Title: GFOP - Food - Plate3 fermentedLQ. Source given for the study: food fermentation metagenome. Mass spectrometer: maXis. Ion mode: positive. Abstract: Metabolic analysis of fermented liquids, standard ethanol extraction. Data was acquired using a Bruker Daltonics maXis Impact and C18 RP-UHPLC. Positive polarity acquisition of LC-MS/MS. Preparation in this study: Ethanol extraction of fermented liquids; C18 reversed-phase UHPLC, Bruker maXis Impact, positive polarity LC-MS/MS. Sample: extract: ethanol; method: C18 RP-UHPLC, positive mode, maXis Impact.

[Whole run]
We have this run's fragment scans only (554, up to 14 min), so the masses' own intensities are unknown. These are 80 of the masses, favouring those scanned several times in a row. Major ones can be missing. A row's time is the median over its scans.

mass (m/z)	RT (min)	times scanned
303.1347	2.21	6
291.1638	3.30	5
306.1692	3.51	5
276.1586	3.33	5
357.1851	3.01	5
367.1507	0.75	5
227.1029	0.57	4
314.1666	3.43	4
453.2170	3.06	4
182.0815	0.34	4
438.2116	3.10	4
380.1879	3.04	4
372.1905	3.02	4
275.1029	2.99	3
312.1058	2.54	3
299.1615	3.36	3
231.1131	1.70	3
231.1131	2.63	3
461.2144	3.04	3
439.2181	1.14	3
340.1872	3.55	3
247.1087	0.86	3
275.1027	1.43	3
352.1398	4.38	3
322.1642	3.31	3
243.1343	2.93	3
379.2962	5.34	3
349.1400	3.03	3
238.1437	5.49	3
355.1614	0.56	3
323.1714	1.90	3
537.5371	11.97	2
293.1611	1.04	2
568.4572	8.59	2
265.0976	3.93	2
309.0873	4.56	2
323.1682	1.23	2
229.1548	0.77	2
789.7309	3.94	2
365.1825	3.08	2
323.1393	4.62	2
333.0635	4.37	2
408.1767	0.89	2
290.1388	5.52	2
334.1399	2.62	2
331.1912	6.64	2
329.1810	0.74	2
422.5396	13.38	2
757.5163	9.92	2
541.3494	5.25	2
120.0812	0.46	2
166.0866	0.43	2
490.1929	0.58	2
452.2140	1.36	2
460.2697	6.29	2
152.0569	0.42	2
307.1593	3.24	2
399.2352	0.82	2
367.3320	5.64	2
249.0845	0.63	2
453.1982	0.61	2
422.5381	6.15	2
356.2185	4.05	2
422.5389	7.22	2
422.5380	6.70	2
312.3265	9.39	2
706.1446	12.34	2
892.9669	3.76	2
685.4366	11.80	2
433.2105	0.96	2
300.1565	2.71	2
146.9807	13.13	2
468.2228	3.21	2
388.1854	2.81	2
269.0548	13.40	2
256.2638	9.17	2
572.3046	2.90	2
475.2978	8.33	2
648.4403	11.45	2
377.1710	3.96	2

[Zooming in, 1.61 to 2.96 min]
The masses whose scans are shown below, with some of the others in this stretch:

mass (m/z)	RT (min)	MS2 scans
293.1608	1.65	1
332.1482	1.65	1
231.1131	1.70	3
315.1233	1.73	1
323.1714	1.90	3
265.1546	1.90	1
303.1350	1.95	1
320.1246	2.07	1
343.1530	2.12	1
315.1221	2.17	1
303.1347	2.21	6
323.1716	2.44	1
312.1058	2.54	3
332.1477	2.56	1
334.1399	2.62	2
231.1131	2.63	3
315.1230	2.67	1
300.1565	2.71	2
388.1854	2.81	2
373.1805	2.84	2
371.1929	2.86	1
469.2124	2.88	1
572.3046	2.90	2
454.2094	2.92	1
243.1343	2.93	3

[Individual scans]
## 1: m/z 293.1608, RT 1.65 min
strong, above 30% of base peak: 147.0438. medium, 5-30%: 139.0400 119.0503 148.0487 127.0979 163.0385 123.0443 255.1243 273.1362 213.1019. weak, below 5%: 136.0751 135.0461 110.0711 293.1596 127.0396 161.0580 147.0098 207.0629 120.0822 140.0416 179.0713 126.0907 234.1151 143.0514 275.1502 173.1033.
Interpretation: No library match. Candidate ion formulas, none certain: C14H21N4O3+, score 0.27; C14H29O2S2+, score 0.12. Fragments with one fitting formula: 127.0979 C5H11N4+.

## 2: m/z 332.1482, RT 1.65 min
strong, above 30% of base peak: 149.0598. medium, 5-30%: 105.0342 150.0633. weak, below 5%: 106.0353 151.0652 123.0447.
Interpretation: Likely Diethylene glycol dibenzoate, O=C(OCCOCCOC(=O)c1ccccc1)c1ccccc1 or a close isomer (C18H18O5, [M+NH4]+). Estimated probability 0.89. Class: Benzene and substituted derivatives.
Chance of each structure for C18H18O5 [M+NH4]+: Diethylene glycol dibenzoate, O=C(OCCOCCOC(=O)c1ccccc1)c1ccccc1, p=49% | other, p=51%
Annotated peaks: 105.0342: C7H5O+ | 149.0598: C9H9O2+ (C9H13NO3 lost)

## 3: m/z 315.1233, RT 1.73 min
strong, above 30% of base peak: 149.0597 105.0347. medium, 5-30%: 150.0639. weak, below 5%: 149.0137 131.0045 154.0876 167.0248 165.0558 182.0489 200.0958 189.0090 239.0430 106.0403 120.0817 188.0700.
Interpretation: [M+H]+ of C18H18O5, probably Diethylene glycol dibenzoate, O=C(OCCOCCOC(=O)c1ccccc1)c1ccccc1. Estimated probability 0.71.
Chance of each structure for C18H18O5 [M+H]+: Diethylene glycol dibenzoate, O=C(OCCOCCOC(=O)c1ccccc1)c1ccccc1, p=71% | other, p=29%
Annotated peaks: 105.0347: C7H5O+ benzoyl | 149.0597: C9H9O2+ (*CCOC(=O)c1ccccc1)

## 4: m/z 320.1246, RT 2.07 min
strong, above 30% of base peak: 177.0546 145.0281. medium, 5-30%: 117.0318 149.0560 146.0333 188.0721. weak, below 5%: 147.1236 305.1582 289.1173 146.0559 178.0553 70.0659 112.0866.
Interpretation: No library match. Candidate ion formulas, none certain: C15H18N3O5+, score 0.87. Top candidate: [M+H]+ of C15H17N3O5. Under C15H18N3O5+: fragment formulas: 188.0721 C11H10NO2+, 177.0546 C10H9O3+, 149.0560 C4H9N2O4+, 145.0281 C9H5O2+.

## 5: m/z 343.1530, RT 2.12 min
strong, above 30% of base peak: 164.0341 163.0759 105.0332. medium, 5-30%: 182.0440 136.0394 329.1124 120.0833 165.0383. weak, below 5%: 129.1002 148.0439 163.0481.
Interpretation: Ion formula probably C20H23O5+. Much of the strong signal is not assigned to this ion.

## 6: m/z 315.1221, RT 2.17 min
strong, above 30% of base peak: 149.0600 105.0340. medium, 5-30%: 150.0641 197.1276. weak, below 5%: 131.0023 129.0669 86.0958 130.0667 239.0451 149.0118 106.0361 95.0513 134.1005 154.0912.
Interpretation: [M+H]+ of C18H18O5, probably Diethylene glycol dibenzoate, O=C(OCCOCCOC(=O)c1ccccc1)c1ccccc1. This scan alone may not settle the call. Estimated probability 0.77.
Chance of each structure for C18H18O5 [M+H]+: Diethylene glycol dibenzoate, O=C(OCCOCCOC(=O)c1ccccc1)c1ccccc1, p=77% | other, p=23%
Annotated peaks: 105.0340: C7H5O+ benzoyl | 149.0600: C9H9O2+ (*CCOC(=O)c1ccccc1)

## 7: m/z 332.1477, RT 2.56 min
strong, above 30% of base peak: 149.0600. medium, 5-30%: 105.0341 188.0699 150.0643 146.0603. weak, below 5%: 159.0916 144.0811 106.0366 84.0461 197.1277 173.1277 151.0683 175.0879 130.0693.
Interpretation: Likely Diethylene glycol dibenzoate, O=C(OCCOCCOC(=O)c1ccccc1)c1ccccc1 or a close isomer (C18H18O5, [M+NH4]+). Estimated probability 0.87. Class: Benzene and substituted derivatives.
Chance of each structure for C18H18O5 [M+NH4]+: Diethylene glycol dibenzoate, O=C(OCCOCCOC(=O)c1ccccc1)c1ccccc1, p=48% | other, p=52%
Annotated peaks: 105.0341: C7H5O+ | 149.0600: C9H9O2+ (C9H13NO3 lost)

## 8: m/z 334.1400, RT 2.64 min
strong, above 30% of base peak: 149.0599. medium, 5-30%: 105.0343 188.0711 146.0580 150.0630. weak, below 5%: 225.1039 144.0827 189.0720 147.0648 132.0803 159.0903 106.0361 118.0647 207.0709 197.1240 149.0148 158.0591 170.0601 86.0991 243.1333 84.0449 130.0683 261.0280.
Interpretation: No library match. Candidate ion formulas, none certain: C16H20N3O5+, score 0.76. Top candidate: [M+H]+ of C16H19N3O5. Under C16H20N3O5+: assigned ions: 188.0711 C11H10NO2+, 149.0599 C9H9O2+, 105.0343 C7H5O+.

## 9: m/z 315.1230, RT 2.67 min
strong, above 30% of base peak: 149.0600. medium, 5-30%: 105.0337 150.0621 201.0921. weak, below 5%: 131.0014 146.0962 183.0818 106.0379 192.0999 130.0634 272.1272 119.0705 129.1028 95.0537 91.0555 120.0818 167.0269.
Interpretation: Likely Diethylene glycol dibenzoate, O=C(OCCOCCOC(=O)c1ccccc1)c1ccccc1 or a close isomer (C18H18O5, [M+H]+). Estimated probability 0.87.
Chance of each structure for C18H18O5 [M+H]+: Diethylene glycol dibenzoate, O=C(OCCOCCOC(=O)c1ccccc1)c1ccccc1, p=41% | other, p=59%
Annotated peaks: 105.0337: C7H5O+ | 149.0600: C9H9O2+ (C9H10O3 lost) | 201.0921: C13H13O2+ (C5H6O3 lost)

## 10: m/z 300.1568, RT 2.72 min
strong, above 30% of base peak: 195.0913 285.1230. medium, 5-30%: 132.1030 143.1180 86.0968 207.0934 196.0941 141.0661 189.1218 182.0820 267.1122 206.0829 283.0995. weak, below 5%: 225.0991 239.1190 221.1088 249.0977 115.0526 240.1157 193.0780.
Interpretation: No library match. No confident formula. Fragments with one fitting formula: 141.0661 C6H9N2O2+, 132.1030 C6H14NO2+, 86.0968 C5H12N+.

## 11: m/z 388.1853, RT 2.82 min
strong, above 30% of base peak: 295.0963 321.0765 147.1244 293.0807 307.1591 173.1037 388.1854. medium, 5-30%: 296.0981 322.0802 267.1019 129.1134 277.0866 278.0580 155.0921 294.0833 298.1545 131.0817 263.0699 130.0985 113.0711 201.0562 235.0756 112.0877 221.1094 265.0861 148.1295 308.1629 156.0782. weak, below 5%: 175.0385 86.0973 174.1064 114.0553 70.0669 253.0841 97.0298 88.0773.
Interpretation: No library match. No confident formula. Fragments with one fitting formula: 147.1244 C5H15N4O+, 131.0817 C5H11N2O2+, 129.1134 C5H13N4+, 113.0711 C5H9N2O+.

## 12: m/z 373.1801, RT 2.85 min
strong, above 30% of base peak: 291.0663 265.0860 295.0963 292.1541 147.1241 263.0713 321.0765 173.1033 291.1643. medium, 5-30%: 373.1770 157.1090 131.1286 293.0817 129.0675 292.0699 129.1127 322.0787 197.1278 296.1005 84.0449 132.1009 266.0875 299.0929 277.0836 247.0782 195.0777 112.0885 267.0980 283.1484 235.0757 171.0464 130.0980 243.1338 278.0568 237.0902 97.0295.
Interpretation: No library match. No confident formula. Fragments with one fitting formula: 173.1033 C6H13N4O2+, 147.1241 C5H15N4O+, 131.1286 C5H15N4+, 97.0295 C5H5O2+, 84.0449 C4H6NO+.

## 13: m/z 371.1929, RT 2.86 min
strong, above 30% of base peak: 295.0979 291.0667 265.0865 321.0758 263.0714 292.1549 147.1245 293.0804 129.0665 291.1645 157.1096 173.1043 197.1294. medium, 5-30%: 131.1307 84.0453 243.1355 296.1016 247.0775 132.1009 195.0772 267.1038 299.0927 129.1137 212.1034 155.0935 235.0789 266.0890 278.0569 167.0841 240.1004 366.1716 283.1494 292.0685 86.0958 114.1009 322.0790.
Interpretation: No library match. No confident formula. Fragments with one fitting formula: 147.1245 C5H15N4O+, 129.1137 C5H13N4+, 86.0958 C5H12N+, 84.0453 C4H6NO+. Often a marker: 84.0453 (glutamate or glutamine fragment); isomers are possible.

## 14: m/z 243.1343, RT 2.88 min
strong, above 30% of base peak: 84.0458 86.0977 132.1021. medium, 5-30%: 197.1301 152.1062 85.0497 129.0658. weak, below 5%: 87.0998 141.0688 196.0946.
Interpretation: Ion formula C11H19N2O4+; adduct and structure open. Estimated probability 1.00. Class: Carboxylic acids and derivatives.
Annotated peaks: 86.0977: C5H12N+ (C6H7NO4 lost) | 129.0658: C5H9N2O2+ (C6H10O2 lost) | 132.1021: C6H14NO2+ (C5H5NO2 lost) | 197.1301: C10H17N2O2+ (CH2O2 lost)

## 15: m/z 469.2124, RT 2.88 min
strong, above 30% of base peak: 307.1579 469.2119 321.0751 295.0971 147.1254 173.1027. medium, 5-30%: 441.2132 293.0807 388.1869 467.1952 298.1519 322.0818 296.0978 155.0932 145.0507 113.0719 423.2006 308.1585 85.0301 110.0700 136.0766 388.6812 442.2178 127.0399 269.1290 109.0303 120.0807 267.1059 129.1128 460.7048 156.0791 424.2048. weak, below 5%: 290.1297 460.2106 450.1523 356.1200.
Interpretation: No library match. No confident formula. Fragments with one fitting formula: 147.1254 C5H15N4O+, 136.0766 C8H10NO+, 127.0399 C6H7O3+, 120.0807 C8H10N+, 113.0719 C5H9N2O+.

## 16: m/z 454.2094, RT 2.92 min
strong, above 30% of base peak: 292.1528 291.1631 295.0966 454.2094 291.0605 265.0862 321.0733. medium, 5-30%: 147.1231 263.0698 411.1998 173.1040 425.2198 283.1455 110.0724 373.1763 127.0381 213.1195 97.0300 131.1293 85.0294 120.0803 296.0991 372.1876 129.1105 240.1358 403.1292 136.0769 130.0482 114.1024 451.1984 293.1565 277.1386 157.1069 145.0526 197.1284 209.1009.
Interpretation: Ion formula probably C23H28N5O5+. Estimated probability 0.52.
Annotated peaks: 85.0294: C4H5O2+ | 110.0724: C5H8N3+ | 114.1024: C5H12N3+ | 120.0803: C8H10N+ | 127.0381: C4H5N3O2+• | 131.1293: C5H15N4+ | 136.0769: C8H10NO+ | 173.1040: C6H13N4O2+ | 197.1284: C10H17N2O2+ | 213.1195: C5H17N4O5+ | 240.1358: C11H18N3O3+ | 265.0862: C17H13O3+ (C6H15N5O2 lost) | 283.1455: C17H19N2O2+ (C6H9N3O3 lost) | 291.0605: C11H9N5O5+• | 292.1528: C14H20N4O3+• | 295.0966: C18H15O4+ (C5H13N5O lost) | 373.1763: C20H25N2O5+ (C3H3N3 lost) | 454.2094: C23H28N5O5+ precursor

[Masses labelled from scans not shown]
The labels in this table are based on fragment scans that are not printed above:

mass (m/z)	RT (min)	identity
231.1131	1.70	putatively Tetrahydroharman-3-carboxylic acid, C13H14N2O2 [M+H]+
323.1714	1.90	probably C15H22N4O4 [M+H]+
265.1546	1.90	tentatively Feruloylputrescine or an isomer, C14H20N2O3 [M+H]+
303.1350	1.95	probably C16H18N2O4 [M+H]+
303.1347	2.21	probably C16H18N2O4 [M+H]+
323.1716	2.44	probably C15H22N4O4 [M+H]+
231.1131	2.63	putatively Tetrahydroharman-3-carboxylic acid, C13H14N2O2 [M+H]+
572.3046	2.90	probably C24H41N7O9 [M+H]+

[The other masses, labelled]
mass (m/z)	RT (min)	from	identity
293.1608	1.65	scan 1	unknown
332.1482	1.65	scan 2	likely Diethylene glycol dibenzoate or an isomer, C18H18O5 [M+NH4]+, usually a lab contaminant
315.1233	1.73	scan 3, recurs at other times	likely Diethylene glycol dibenzoate, C18H18O5 [M+H]+, usually a lab contaminant (perhaps background, or a peak's tail)
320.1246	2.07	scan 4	unknown
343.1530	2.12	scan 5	tentatively C20H23O5+ (the spectrum may be mixed)
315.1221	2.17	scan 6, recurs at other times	likely Diethylene glycol dibenzoate, C18H18O5 [M+H]+, usually a lab contaminant (perhaps background, or a peak's tail)
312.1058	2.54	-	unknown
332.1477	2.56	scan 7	likely Diethylene glycol dibenzoate or an isomer, C18H18O5 [M+NH4]+, usually a lab contaminant
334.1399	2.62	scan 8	unknown
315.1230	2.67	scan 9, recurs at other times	likely Diethylene glycol dibenzoate or an isomer, C18H18O5 [M+H]+, usually a lab contaminant (perhaps background, or a peak's tail)
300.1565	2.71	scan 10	unknown
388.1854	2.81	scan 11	unknown
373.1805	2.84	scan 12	unknown
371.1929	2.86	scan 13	unknown
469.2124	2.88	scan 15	unknown
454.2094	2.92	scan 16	tentatively C23H28N5O5+
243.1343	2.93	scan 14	C11H19N2O4+